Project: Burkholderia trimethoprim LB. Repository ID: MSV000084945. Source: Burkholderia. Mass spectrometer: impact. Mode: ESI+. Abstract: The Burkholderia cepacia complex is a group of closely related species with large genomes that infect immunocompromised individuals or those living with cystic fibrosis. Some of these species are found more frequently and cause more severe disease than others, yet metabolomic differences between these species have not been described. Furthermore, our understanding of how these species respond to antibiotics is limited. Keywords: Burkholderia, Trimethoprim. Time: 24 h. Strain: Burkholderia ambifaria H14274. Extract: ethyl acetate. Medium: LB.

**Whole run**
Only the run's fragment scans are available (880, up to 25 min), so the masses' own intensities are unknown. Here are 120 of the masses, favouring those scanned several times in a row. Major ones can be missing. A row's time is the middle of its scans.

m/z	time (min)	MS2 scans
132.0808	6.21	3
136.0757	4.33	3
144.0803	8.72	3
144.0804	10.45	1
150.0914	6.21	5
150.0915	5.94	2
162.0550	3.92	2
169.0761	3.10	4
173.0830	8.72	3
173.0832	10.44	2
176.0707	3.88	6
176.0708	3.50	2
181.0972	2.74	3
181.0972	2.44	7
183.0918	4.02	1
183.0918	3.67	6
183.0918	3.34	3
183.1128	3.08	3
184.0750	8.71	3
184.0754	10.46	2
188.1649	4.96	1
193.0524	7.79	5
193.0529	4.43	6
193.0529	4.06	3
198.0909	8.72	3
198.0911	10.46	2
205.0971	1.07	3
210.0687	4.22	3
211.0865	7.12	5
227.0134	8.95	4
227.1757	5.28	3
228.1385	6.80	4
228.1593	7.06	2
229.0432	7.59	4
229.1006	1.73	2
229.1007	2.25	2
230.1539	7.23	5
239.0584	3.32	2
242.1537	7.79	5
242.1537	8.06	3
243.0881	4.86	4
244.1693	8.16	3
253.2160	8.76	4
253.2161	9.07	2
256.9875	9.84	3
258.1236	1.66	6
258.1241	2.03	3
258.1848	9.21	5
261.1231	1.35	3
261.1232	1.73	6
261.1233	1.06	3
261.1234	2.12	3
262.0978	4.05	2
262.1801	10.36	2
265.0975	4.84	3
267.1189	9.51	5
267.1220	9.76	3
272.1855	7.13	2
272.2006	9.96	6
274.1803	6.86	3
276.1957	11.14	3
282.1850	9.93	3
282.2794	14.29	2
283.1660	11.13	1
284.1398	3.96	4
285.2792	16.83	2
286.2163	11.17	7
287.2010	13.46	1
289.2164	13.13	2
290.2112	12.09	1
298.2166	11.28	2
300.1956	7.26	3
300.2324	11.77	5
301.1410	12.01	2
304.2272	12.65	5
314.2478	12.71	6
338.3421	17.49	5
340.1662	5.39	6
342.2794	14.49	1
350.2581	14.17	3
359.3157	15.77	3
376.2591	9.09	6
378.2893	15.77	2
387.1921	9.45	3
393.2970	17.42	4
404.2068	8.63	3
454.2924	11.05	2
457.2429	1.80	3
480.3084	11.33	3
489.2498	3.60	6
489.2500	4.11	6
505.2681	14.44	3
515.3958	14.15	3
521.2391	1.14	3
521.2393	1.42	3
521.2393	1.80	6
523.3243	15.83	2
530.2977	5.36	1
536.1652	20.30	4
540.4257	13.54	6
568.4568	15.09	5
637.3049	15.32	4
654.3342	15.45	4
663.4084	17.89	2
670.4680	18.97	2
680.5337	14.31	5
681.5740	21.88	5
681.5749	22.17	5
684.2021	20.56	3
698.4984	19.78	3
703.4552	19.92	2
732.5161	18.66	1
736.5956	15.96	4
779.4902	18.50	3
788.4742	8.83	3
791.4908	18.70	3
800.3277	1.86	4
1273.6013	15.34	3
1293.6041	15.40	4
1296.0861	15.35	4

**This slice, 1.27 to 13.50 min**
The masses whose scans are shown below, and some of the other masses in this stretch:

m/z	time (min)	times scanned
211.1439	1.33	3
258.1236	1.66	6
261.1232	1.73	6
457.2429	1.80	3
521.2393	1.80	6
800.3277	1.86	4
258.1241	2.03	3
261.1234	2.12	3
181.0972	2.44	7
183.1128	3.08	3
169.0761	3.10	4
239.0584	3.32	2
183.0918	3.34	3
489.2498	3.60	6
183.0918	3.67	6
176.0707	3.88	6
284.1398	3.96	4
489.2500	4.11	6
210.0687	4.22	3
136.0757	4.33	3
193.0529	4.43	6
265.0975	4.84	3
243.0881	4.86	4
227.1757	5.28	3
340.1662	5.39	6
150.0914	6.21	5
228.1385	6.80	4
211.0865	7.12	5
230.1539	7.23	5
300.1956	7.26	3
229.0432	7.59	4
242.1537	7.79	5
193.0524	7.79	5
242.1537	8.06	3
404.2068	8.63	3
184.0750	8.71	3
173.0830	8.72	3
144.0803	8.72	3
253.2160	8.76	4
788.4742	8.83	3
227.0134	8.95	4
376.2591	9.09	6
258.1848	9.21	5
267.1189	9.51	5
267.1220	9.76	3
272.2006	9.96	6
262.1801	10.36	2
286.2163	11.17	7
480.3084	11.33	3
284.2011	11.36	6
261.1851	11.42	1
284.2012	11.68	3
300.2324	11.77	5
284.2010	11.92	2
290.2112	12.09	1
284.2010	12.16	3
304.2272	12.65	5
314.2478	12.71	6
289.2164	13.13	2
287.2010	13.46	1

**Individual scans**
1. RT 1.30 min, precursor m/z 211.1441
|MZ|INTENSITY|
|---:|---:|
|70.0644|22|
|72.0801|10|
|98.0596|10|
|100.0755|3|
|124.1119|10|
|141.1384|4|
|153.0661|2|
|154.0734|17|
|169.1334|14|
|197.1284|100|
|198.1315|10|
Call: Ion formula C11H19N2O2+; adduct and structure open. (p = 1.00). Class: Carboxylic acids and derivatives.
Peak assignments:
  70.0644: C4H8N+
  72.0801: C4H10N+
  98.0596: C5H8NO+
  124.1119: C8H14N+ loss of C3H5NO2
  154.0734: C7H10N2O2+•
  169.1334: C9H17N2O+ loss of C2H2O
  197.1284: C10H17N2O2+ loss of CH2
Structure candidates for C11H18N2O2 [M+H]+, most likely first:
  Cyclo(proline-leucine), CC(C)CC1NC(=O)C2CCCN2C1=O (35%)
  3-(2-methylpropylidene)-6-propan-2-ylpiperazine-2,5-dione, CC(C)C=C1NC(=O)C(C(C)C)NC1=O (5%)
  not listed (60%)

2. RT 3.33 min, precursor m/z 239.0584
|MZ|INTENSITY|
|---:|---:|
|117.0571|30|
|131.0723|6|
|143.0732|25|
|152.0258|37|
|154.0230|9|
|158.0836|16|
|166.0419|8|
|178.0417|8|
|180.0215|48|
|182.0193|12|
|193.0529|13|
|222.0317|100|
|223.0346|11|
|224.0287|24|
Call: Likely formula C11H11ClN2O2 ([M+H]+, ion C11H12ClN2O2+). (p = 1.00).
Peak assignments:
  117.0571: C8H7N+•
  143.0732: C10H9N+•
  152.0258: C8H7ClN+ loss of C3H5NO2
  158.0836: C10H10N2+•
  166.0419: C9H9ClN+ loss of C2H3NO2
  178.0417: C10H9ClN+ loss of CH3NO2
  180.0215: C9H7ClNO+ loss of C2H5NO
  193.0529: C10H10ClN2+ loss of CH2O2
  222.0317: C11H9ClNO2+ loss of NH3
Structure candidates for C11H11ClN2O2 [M+H]+, most likely first:
  NC(Cc1c[nH]c2c(Cl)cccc12)C(=O)O (15%)
  NC(Cc1c[nH]c2cc(Cl)ccc12)C(=O)O (10%)
  5-chloro-dl-tryptophan, NC(Cc1c[nH]c2ccc(Cl)cc12)C(=O)O (4%)
  2-amino-3-(4-chloro-1H-indol-3-yl)propanoic acid, NC(Cc1c[nH]c2cccc(Cl)c12)C(=O)O (3%)
  not listed (68%)

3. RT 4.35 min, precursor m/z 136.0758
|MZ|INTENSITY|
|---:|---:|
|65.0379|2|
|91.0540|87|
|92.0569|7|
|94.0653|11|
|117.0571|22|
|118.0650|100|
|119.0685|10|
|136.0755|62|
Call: Ion formula C8H10NO+; adduct and structure open. (p = 1.00). Class: Organooxygen compounds.
Peak assignments:
  91.0540: C7H7+ loss of CH3NO
  94.0653: C6H8N+ loss of C2H2O
  117.0571: C8H7N+•
  118.0650: C8H8N+ loss of H2O
  136.0755: C8H10NO+ (precursor)

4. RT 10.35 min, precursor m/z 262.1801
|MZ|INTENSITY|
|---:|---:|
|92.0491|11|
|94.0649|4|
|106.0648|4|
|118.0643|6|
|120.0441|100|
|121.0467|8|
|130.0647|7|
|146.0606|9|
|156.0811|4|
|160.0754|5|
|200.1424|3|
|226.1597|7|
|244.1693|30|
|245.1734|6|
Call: Ion formula C16H24NO2+; adduct and structure open. (p = 0.99).
Peak assignments:
  92.0491: C6H6N+
  94.0649: C6H8N+
  118.0643: C8H8N+
  120.0441: C7H6NO+
  130.0647: C9H8N+
  146.0606: C9H8NO+
  160.0754: C10H10NO+
  226.1597: C16H20N+ loss of 2 H2O
  244.1693: C16H22NO+ loss of H2O

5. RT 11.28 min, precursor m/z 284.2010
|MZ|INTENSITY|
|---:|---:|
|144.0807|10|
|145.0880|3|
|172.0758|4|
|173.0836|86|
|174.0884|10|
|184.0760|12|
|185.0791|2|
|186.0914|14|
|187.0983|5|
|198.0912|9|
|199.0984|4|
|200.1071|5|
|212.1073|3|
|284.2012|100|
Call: Tentatively 3-methyl-2-[(E)-non-2-enyl]-1H-quinolin-4-one, CCCCCCC=CCc1[nH]c2ccccc2c(=O)c1C (C19H25NO, [M+H]+). (p = 0.62). Class: Quinolines and derivatives.
Peak assignments:
  144.0807: C10H10N+
  172.0758: C11H10NO+
  173.0836: C11H11NO+•
  184.0760: C12H10NO+
  186.0914: C12H12NO+ loss of C7H14
  198.0912: C13H12NO+ loss of C6H14
  200.1071: C13H14NO+ loss of C6H12
  284.2012: C19H26NO+ (precursor)
Structure candidates for C19H25NO [M+H]+, most likely first:
  3-methyl-2-[(E)-non-2-enyl]-1H-quinolin-4-one, CCCCCCC=CCc1[nH]c2ccccc2c(=O)c1C (62%)
  2-methyl-3-[(Z)-non-2-enyl]-1H-quinolin-4-one, CCCCCCC=CCc1c(C)[nH]c2ccccc2c1=O (6%)
  not listed (32%)

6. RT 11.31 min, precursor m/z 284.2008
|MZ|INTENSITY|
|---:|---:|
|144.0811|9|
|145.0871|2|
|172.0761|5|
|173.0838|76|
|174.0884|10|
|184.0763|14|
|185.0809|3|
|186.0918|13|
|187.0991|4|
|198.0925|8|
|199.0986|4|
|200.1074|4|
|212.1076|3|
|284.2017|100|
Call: Tentatively 3-methyl-2-[(E)-non-2-enyl]-1H-quinolin-4-one, CCCCCCC=CCc1[nH]c2ccccc2c(=O)c1C (C19H25NO, [M+H]+). (p = 0.62). Class: Quinolines and derivatives.
Peak assignments:
  144.0811: C10H10N+
  172.0761: C11H10NO+
  173.0838: C11H11NO+•
  184.0763: C12H10NO+
  186.0918: C12H12NO+ loss of C7H14
  200.1074: C13H14NO+ loss of C6H12
  212.1076: C14H14NO+ loss of C5H12
  284.2017: C19H26NO+ (precursor)
Structure candidates for C19H25NO [M+H]+, most likely first:
  3-methyl-2-[(E)-non-2-enyl]-1H-quinolin-4-one, CCCCCCC=CCc1[nH]c2ccccc2c(=O)c1C (62%)
  2-methyl-3-[(Z)-non-2-enyl]-1H-quinolin-4-one, CCCCCCC=CCc1c(C)[nH]c2ccccc2c1=O (6%)
  not listed (32%)

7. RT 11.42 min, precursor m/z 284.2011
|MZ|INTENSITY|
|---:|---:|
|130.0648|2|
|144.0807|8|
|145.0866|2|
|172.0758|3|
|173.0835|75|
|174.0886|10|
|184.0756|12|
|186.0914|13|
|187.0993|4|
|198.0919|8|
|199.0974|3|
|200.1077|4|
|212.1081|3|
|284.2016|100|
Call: Tentatively 3-methyl-2-[(E)-non-2-enyl]-1H-quinolin-4-one, CCCCCCC=CCc1[nH]c2ccccc2c(=O)c1C (C19H25NO, [M+H]+). (p = 0.62). Class: Quinolines and derivatives.
Peak assignments:
  144.0807: C10H10N+
  172.0758: C11H10NO+
  173.0835: C11H11NO+•
  184.0756: C12H10NO+
  186.0914: C12H12NO+ loss of C7H14
  198.0919: C13H12NO+ loss of C6H14
  200.1077: C13H14NO+ loss of C6H12
  284.2016: C19H26NO+ (precursor)
Structure candidates for C19H25NO [M+H]+, most likely first:
  3-methyl-2-[(E)-non-2-enyl]-1H-quinolin-4-one, CCCCCCC=CCc1[nH]c2ccccc2c(=O)c1C (62%)
  2-methyl-3-[(Z)-non-2-enyl]-1H-quinolin-4-one, CCCCCCC=CCc1c(C)[nH]c2ccccc2c1=O (6%)
  not listed (32%)

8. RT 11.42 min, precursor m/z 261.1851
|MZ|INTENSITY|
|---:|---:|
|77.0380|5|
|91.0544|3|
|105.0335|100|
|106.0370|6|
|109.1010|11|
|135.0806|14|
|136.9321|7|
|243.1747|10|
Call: Ion formula C17H25O2+; adduct and structure open. (p = 0.99).
Peak assignments:
  77.0380: C6H5+
  105.0335: C7H5O+
  109.1010: C8H13+
  135.0806: C9H11O+
  243.1747: C17H23O+ loss of H2O

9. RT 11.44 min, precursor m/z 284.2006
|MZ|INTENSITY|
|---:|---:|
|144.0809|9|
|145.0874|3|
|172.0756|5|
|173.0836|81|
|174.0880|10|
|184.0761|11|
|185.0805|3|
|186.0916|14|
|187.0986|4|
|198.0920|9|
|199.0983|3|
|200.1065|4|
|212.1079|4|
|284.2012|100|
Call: Tentatively 3-methyl-2-[(E)-non-2-enyl]-1H-quinolin-4-one, CCCCCCC=CCc1[nH]c2ccccc2c(=O)c1C (C19H25NO, [M+H]+). (p = 0.62).
Peak assignments:
  144.0809: C10H10N+
  172.0756: C11H10NO+
  173.0836: C11H11NO+•
  184.0761: C12H10NO+
  186.0916: C12H12NO+ loss of C7H14
  198.0920: C13H12NO+ loss of C6H14
  200.1065: C13H14NO+ loss of C6H12
  284.2012: C19H26NO+ (precursor)
Structure candidates for C19H25NO [M+H]+, most likely first:
  3-methyl-2-[(E)-non-2-enyl]-1H-quinolin-4-one, CCCCCCC=CCc1[nH]c2ccccc2c(=O)c1C (62%)
  2-methyl-3-[(Z)-non-2-enyl]-1H-quinolin-4-one, CCCCCCC=CCc1c(C)[nH]c2ccccc2c1=O (6%)
  not listed (32%)

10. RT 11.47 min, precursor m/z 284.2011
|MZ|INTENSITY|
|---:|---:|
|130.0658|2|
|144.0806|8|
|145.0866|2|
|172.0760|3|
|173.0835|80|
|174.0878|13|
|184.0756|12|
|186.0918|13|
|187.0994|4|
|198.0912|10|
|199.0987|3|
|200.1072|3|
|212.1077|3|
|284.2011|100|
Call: Tentatively 3-methyl-2-[(E)-non-2-enyl]-1H-quinolin-4-one, CCCCCCC=CCc1[nH]c2ccccc2c(=O)c1C (C19H25NO, [M+H]+). (p = 0.62). Class: Quinolines and derivatives.
Peak assignments:
  144.0806: C10H10N+
  172.0760: C11H10NO+
  173.0835: C11H11NO+•
  184.0756: C12H10NO+
  186.0918: C12H12NO+ loss of C7H14
  198.0912: C13H12NO+ loss of C6H14
  200.1072: C13H14NO+ loss of C6H12
  284.2011: C19H26NO+ (precursor)
Structure candidates for C19H25NO [M+H]+, most likely first:
  3-methyl-2-[(E)-non-2-enyl]-1H-quinolin-4-one, CCCCCCC=CCc1[nH]c2ccccc2c(=O)c1C (62%)
  2-methyl-3-[(Z)-non-2-enyl]-1H-quinolin-4-one, CCCCCCC=CCc1c(C)[nH]c2ccccc2c1=O (6%)
  not listed (32%)

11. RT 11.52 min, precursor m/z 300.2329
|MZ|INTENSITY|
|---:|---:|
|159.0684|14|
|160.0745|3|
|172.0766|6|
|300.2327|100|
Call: Tentatively 2-Undecyl-4(1H)-quinolinone, CCCCCCCCCCCc1cc(=O)c2ccccc2[nH]1 or a related isomer (C20H29NO, [M+H]+). (p = 0.50). Class: Quinolines and derivatives. A better scan would help confirm this.
Peak assignments:
  159.0684: C10H9NO+•
  300.2327: C20H30NO+ (precursor)

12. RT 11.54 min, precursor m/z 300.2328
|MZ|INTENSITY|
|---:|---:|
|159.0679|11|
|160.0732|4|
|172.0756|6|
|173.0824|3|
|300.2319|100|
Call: Tentatively 2-Undecyl-4(1H)-quinolinone, CCCCCCCCCCCc1cc(=O)c2ccccc2[nH]1 or a related isomer (C20H29NO, [M+H]+). (p = 0.53). Class: Quinolines and derivatives.
Peak assignments:
  159.0679: C10H9NO+•
  172.0756: C11H10NO+
  300.2319: C20H30NO+ (precursor)

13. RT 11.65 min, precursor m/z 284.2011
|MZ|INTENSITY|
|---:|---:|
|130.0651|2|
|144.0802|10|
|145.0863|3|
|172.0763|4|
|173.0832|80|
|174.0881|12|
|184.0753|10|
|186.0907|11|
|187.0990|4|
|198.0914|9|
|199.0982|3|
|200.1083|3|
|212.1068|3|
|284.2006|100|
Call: Tentatively 3-methyl-2-[(E)-non-2-enyl]-1H-quinolin-4-one, CCCCCCC=CCc1[nH]c2ccccc2c(=O)c1C (C19H25NO, [M+H]+). (p = 0.62). Class: Quinolines and derivatives.
Peak assignments:
  144.0802: C10H10N+
  172.0763: C11H10NO+
  173.0832: C11H11NO+•
  184.0753: C12H10NO+
  186.0907: C12H12NO+ loss of C7H14
  198.0914: C13H12NO+ loss of C6H14
  284.2006: C19H26NO+ (precursor)
Structure candidates for C19H25NO [M+H]+, most likely first:
  3-methyl-2-[(E)-non-2-enyl]-1H-quinolin-4-one, CCCCCCC=CCc1[nH]c2ccccc2c(=O)c1C (62%)
  2-methyl-3-[(Z)-non-2-enyl]-1H-quinolin-4-one, CCCCCCC=CCc1c(C)[nH]c2ccccc2c1=O (6%)
  not listed (32%)

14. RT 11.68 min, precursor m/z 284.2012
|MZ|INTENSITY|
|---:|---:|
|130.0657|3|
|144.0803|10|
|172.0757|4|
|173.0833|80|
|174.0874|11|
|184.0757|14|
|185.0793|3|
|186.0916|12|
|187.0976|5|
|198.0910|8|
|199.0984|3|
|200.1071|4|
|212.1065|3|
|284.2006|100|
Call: Tentatively 3-methyl-2-[(E)-non-2-enyl]-1H-quinolin-4-one, CCCCCCC=CCc1[nH]c2ccccc2c(=O)c1C (C19H25NO, [M+H]+). (p = 0.62). Class: Quinolines and derivatives.
Peak assignments:
  144.0803: C10H10N+
  172.0757: C11H10NO+
  173.0833: C11H11NO+•
  184.0757: C12H10NO+
  186.0916: C12H12NO+ loss of C7H14
  198.0910: C13H12NO+ loss of C6H14
  200.1071: C13H14NO+ loss of C6H12
  284.2006: C19H26NO+ (precursor)
Structure candidates for C19H25NO [M+H]+, most likely first:
  3-methyl-2-[(E)-non-2-enyl]-1H-quinolin-4-one, CCCCCCC=CCc1[nH]c2ccccc2c(=O)c1C (62%)
  2-methyl-3-[(Z)-non-2-enyl]-1H-quinolin-4-one, CCCCCCC=CCc1c(C)[nH]c2ccccc2c1=O (6%)
  not listed (32%)

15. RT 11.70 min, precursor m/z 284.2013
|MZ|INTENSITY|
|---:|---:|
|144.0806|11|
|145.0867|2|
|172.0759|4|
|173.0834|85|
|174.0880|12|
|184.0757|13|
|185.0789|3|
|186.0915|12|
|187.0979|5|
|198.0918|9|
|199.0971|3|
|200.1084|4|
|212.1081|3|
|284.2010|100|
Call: Tentatively 3-methyl-2-[(E)-non-2-enyl]-1H-quinolin-4-one, CCCCCCC=CCc1[nH]c2ccccc2c(=O)c1C (C19H25NO, [M+H]+). (p = 0.62). Class: Quinolines and derivatives.
Peak assignments:
  144.0806: C10H10N+
  172.0759: C11H10NO+
  173.0834: C11H11NO+•
  184.0757: C12H10NO+
  186.0915: C12H12NO+ loss of C7H14
  198.0918: C13H12NO+ loss of C6H14
  284.2010: C19H26NO+ (precursor)
Structure candidates for C19H25NO [M+H]+, most likely first:
  3-methyl-2-[(E)-non-2-enyl]-1H-quinolin-4-one, CCCCCCC=CCc1[nH]c2ccccc2c(=O)c1C (62%)
  2-methyl-3-[(Z)-non-2-enyl]-1H-quinolin-4-one, CCCCCCC=CCc1c(C)[nH]c2ccccc2c1=O (6%)
  not listed (32%)

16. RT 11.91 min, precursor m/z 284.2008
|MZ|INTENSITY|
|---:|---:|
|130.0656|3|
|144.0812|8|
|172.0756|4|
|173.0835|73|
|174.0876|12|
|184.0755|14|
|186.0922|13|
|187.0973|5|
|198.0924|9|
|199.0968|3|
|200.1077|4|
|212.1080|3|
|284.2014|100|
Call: Tentatively 3-methyl-2-[(E)-non-2-enyl]-1H-quinolin-4-one, CCCCCCC=CCc1[nH]c2ccccc2c(=O)c1C (C19H25NO, [M+H]+). (p = 0.62). Class: Quinolines and derivatives.
Peak assignments:
  144.0812: C10H10N+
  172.0756: C11H10NO+
  173.0835: C11H11NO+•
  184.0755: C12H10NO+
  200.1077: C13H14NO+ loss of C6H12
  284.2014: C19H26NO+ (precursor)
Structure candidates for C19H25NO [M+H]+, most likely first:
  3-methyl-2-[(E)-non-2-enyl]-1H-quinolin-4-one, CCCCCCC=CCc1[nH]c2ccccc2c(=O)c1C (62%)
  2-methyl-3-[(Z)-non-2-enyl]-1H-quinolin-4-one, CCCCCCC=CCc1c(C)[nH]c2ccccc2c1=O (6%)
  not listed (32%)

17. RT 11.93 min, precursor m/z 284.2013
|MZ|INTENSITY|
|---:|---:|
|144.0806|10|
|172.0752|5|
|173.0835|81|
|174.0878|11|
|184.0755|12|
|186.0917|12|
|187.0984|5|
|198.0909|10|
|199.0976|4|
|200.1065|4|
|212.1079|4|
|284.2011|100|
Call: Tentatively 3-methyl-2-[(E)-non-2-enyl]-1H-quinolin-4-one, CCCCCCC=CCc1[nH]c2ccccc2c(=O)c1C (C19H25NO, [M+H]+). (p = 0.62). Class: Quinolines and derivatives.
Peak assignments:
  144.0806: C10H10N+
  172.0752: C11H10NO+
  173.0835: C11H11NO+•
  184.0755: C12H10NO+
  186.0917: C12H12NO+ loss of C7H14
  198.0909: C13H12NO+ loss of C6H14
  200.1065: C13H14NO+ loss of C6H12
  284.2011: C19H26NO+ (precursor)
Structure candidates for C19H25NO [M+H]+, most likely first:
  3-methyl-2-[(E)-non-2-enyl]-1H-quinolin-4-one, CCCCCCC=CCc1[nH]c2ccccc2c(=O)c1C (62%)
  2-methyl-3-[(Z)-non-2-enyl]-1H-quinolin-4-one, CCCCCCC=CCc1c(C)[nH]c2ccccc2c1=O (6%)
  not listed (32%)

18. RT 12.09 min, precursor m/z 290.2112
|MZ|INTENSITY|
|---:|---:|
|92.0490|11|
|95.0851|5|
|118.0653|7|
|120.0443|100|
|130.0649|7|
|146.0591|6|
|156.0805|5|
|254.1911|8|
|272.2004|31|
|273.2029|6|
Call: Likely formula C18H27NO2 ([M+H]+, ion C18H28NO2+). (p = 0.82).
Peak assignments:
  92.0490: C6H6N+
  95.0851: C7H11+
  118.0653: C8H8N+
  120.0443: C7H6NO+
  130.0649: C9H8N+
  146.0591: C9H8NO+
  156.0805: C11H10N+
  254.1911: C18H24N+ loss of 2 H2O
  272.2004: C18H26NO+ loss of H2O

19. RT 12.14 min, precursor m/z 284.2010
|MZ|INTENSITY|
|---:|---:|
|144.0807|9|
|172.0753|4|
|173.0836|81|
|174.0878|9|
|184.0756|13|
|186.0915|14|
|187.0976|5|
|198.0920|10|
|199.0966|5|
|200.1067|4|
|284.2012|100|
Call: Tentatively 3-methyl-2-[(E)-non-2-enyl]-1H-quinolin-4-one, CCCCCCC=CCc1[nH]c2ccccc2c(=O)c1C (C19H25NO, [M+H]+). (p = 0.62). Class: Quinolines and derivatives.
Peak assignments:
  144.0807: C10H10N+
  172.0753: C11H10NO+
  173.0836: C11H11NO+•
  184.0756: C12H10NO+
  186.0915: C12H12NO+ loss of C7H14
  198.0920: C13H12NO+ loss of C6H14
  200.1067: C13H14NO+ loss of C6H12
  284.2012: C19H26NO+ (precursor)
Structure candidates for C19H25NO [M+H]+, most likely first:
  3-methyl-2-[(E)-non-2-enyl]-1H-quinolin-4-one, CCCCCCC=CCc1[nH]c2ccccc2c(=O)c1C (62%)
  2-methyl-3-[(Z)-non-2-enyl]-1H-quinolin-4-one, CCCCCCC=CCc1c(C)[nH]c2ccccc2c1=O (6%)
  not listed (32%)

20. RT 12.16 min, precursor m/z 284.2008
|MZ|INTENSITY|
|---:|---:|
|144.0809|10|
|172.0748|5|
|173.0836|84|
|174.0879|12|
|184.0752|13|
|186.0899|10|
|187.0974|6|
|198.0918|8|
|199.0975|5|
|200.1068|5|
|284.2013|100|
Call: Tentatively 3-methyl-2-[(E)-non-2-enyl]-1H-quinolin-4-one, CCCCCCC=CCc1[nH]c2ccccc2c(=O)c1C (C19H25NO, [M+H]+). (p = 0.62). Class: Quinolines and derivatives.
Peak assignments:
  144.0809: C10H10N+
  172.0748: C11H10NO+
  173.0836: C11H11NO+•
  184.0752: C12H10NO+
  198.0918: C13H12NO+ loss of C6H14
  200.1068: C13H14NO+ loss of C6H12
  284.2013: C19H26NO+ (precursor)
Structure candidates for C19H25NO [M+H]+, most likely first:
  3-methyl-2-[(E)-non-2-enyl]-1H-quinolin-4-one, CCCCCCC=CCc1[nH]c2ccccc2c(=O)c1C (62%)
  2-methyl-3-[(Z)-non-2-enyl]-1H-quinolin-4-one, CCCCCCC=CCc1c(C)[nH]c2ccccc2c1=O (6%)
  not listed (32%)

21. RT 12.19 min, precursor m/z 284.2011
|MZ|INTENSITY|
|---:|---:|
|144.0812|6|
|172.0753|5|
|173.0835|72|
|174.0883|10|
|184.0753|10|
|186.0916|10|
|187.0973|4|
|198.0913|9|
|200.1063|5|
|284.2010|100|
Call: Tentatively 3-methyl-2-[(E)-non-2-enyl]-1H-quinolin-4-one, CCCCCCC=CCc1[nH]c2ccccc2c(=O)c1C (C19H25NO, [M+H]+). (p = 0.62).
Peak assignments:
  144.0812: C10H10N+
  172.0753: C11H10NO+
  173.0835: C11H11NO+•
  184.0753: C12H10NO+
  186.0916: C12H12NO+ loss of C7H14
  198.0913: C13H12NO+ loss of C6H14
  200.1063: C13H14NO+ loss of C6H12
  284.2010: C19H26NO+ (precursor)
Structure candidates for C19H25NO [M+H]+, most likely first:
  3-methyl-2-[(E)-non-2-enyl]-1H-quinolin-4-one, CCCCCCC=CCc1[nH]c2ccccc2c(=O)c1C (62%)
  2-methyl-3-[(Z)-non-2-enyl]-1H-quinolin-4-one, CCCCCCC=CCc1c(C)[nH]c2ccccc2c1=O (6%)
  not listed (32%)

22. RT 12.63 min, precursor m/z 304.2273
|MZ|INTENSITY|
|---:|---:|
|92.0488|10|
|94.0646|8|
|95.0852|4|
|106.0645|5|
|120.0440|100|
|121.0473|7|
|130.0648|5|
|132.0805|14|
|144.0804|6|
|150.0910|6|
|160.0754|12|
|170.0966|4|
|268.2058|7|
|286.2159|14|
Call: Ion formula C19H30NO2+; adduct and structure open. (p = 1.00). Class: Organooxygen compounds.
Peak assignments:
  92.0488: C6H6N+
  94.0646: C6H8N+
  106.0645: C7H8N+
  120.0440: C7H6NO+
  130.0648: C9H8N+
  132.0805: C9H10N+
  144.0804: C10H10N+
  150.0910: C9H12NO+
  160.0754: C10H10NO+
  268.2058: C19H26N+ loss of 2 H2O
  286.2159: C19H28NO+ loss of H2O

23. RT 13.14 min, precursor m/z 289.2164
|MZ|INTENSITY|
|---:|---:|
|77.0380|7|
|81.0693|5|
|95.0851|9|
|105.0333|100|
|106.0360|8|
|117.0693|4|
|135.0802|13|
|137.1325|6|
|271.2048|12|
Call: Likely formula C19H28O2 ([M+H]+, ion C19H29O2+). (p = 0.96).
Peak assignments:
  77.0380: C6H5+
  81.0693: C6H9+
  95.0851: C7H11+
  105.0333: C7H5O+
  135.0802: C9H11O+
  137.1325: C10H17+
  271.2048: C19H27O+ loss of H2O
Structure candidates for C19H28O2 [M+H]+, most likely first:
  2-methyl-1-phenyldodecane-1,3-dione, CCCCCCCCCC(=O)C(C)C(=O)c1ccccc1 (10%)
  not listed (90%)

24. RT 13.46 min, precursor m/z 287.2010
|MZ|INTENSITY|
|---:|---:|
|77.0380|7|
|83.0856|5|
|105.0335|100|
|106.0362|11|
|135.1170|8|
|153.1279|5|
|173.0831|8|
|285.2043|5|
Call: Ion formula probably C19H27O2+. (p = 0.73).
Peak assignments:
  77.0380: C6H5+
  83.0856: C6H11+
  105.0335: C7H5O+
  135.1170: C10H15+
  153.1279: C10H17O+

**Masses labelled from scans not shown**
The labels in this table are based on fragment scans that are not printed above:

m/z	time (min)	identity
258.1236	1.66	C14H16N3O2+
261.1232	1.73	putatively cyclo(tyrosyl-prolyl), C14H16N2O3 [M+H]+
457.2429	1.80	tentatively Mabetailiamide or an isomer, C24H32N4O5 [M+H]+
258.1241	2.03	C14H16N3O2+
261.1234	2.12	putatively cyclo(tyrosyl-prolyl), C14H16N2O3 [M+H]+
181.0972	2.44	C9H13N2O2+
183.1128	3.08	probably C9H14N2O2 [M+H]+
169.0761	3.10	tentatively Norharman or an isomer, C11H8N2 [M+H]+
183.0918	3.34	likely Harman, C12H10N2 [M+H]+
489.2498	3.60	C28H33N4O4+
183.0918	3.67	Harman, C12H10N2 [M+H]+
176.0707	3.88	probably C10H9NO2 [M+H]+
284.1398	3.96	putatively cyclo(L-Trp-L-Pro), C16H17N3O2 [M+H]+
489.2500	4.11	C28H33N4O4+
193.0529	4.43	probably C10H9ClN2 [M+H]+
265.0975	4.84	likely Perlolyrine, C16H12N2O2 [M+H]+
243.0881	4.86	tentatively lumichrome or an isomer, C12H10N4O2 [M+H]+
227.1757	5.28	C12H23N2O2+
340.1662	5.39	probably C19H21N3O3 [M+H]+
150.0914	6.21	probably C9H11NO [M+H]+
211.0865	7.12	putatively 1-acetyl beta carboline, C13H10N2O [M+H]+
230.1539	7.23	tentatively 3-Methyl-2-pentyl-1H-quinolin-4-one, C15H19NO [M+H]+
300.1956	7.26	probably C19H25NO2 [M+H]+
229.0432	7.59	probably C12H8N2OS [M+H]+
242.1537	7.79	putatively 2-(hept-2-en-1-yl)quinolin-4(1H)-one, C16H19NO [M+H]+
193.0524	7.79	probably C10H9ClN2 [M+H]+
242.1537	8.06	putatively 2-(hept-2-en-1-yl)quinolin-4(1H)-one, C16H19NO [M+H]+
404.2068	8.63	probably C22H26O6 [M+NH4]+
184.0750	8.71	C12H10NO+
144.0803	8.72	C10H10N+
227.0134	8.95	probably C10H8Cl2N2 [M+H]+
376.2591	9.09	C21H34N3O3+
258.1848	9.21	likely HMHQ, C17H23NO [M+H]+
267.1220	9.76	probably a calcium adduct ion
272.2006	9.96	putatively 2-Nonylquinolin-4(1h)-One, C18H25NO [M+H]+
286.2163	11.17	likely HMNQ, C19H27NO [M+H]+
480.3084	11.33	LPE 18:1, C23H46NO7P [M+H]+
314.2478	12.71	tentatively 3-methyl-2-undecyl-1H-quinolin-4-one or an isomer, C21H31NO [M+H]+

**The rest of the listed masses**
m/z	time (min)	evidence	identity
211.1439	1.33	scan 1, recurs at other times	C11H19N2O2+ (perhaps background, or a peak's tail)
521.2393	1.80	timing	probably [2M+H]+ of the molecule that gives 261.1232 (putatively cyclo(tyrosyl-prolyl))
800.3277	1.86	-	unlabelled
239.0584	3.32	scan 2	probably C11H11ClN2O2 [M+H]+
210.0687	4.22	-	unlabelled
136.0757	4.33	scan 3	C8H10NO+
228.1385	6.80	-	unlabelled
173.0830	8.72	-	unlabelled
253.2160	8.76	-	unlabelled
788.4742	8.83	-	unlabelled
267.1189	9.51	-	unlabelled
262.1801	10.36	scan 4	C16H24NO2+
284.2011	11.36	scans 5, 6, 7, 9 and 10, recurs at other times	tentatively 3-methyl-2-[(E)-non-2-enyl]-1H-quinolin-4-one, C19H25NO [M+H]+ (perhaps background, or a peak's tail)
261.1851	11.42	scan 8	C17H25O2+
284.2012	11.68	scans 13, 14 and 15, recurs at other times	tentatively 3-methyl-2-[(E)-non-2-enyl]-1H-quinolin-4-one, C19H25NO [M+H]+ (perhaps background, or a peak's tail)
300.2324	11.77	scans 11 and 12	tentatively 2-Undecyl-4(1H)-quinolinone or an isomer, C20H29NO [M+H]+
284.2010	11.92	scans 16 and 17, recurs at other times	tentatively 3-methyl-2-[(E)-non-2-enyl]-1H-quinolin-4-one, C19H25NO [M+H]+ (perhaps background, or a peak's tail)
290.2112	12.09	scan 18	probably C18H27NO2 [M+H]+
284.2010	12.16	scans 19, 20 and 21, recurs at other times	tentatively 3-methyl-2-[(E)-non-2-enyl]-1H-quinolin-4-one, C19H25NO [M+H]+ (perhaps background, or a peak's tail)
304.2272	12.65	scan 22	C19H30NO2+
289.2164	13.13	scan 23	probably C19H28O2 [M+H]+
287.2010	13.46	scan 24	tentatively C19H27O2+

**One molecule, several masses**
- At 1.73 min, 2 masses probably come from one molecule, putatively cyclo(tyrosyl-prolyl) (C14H16N2O3): 261.1232 [M+H]+ and 521.2393 [2M+H]+.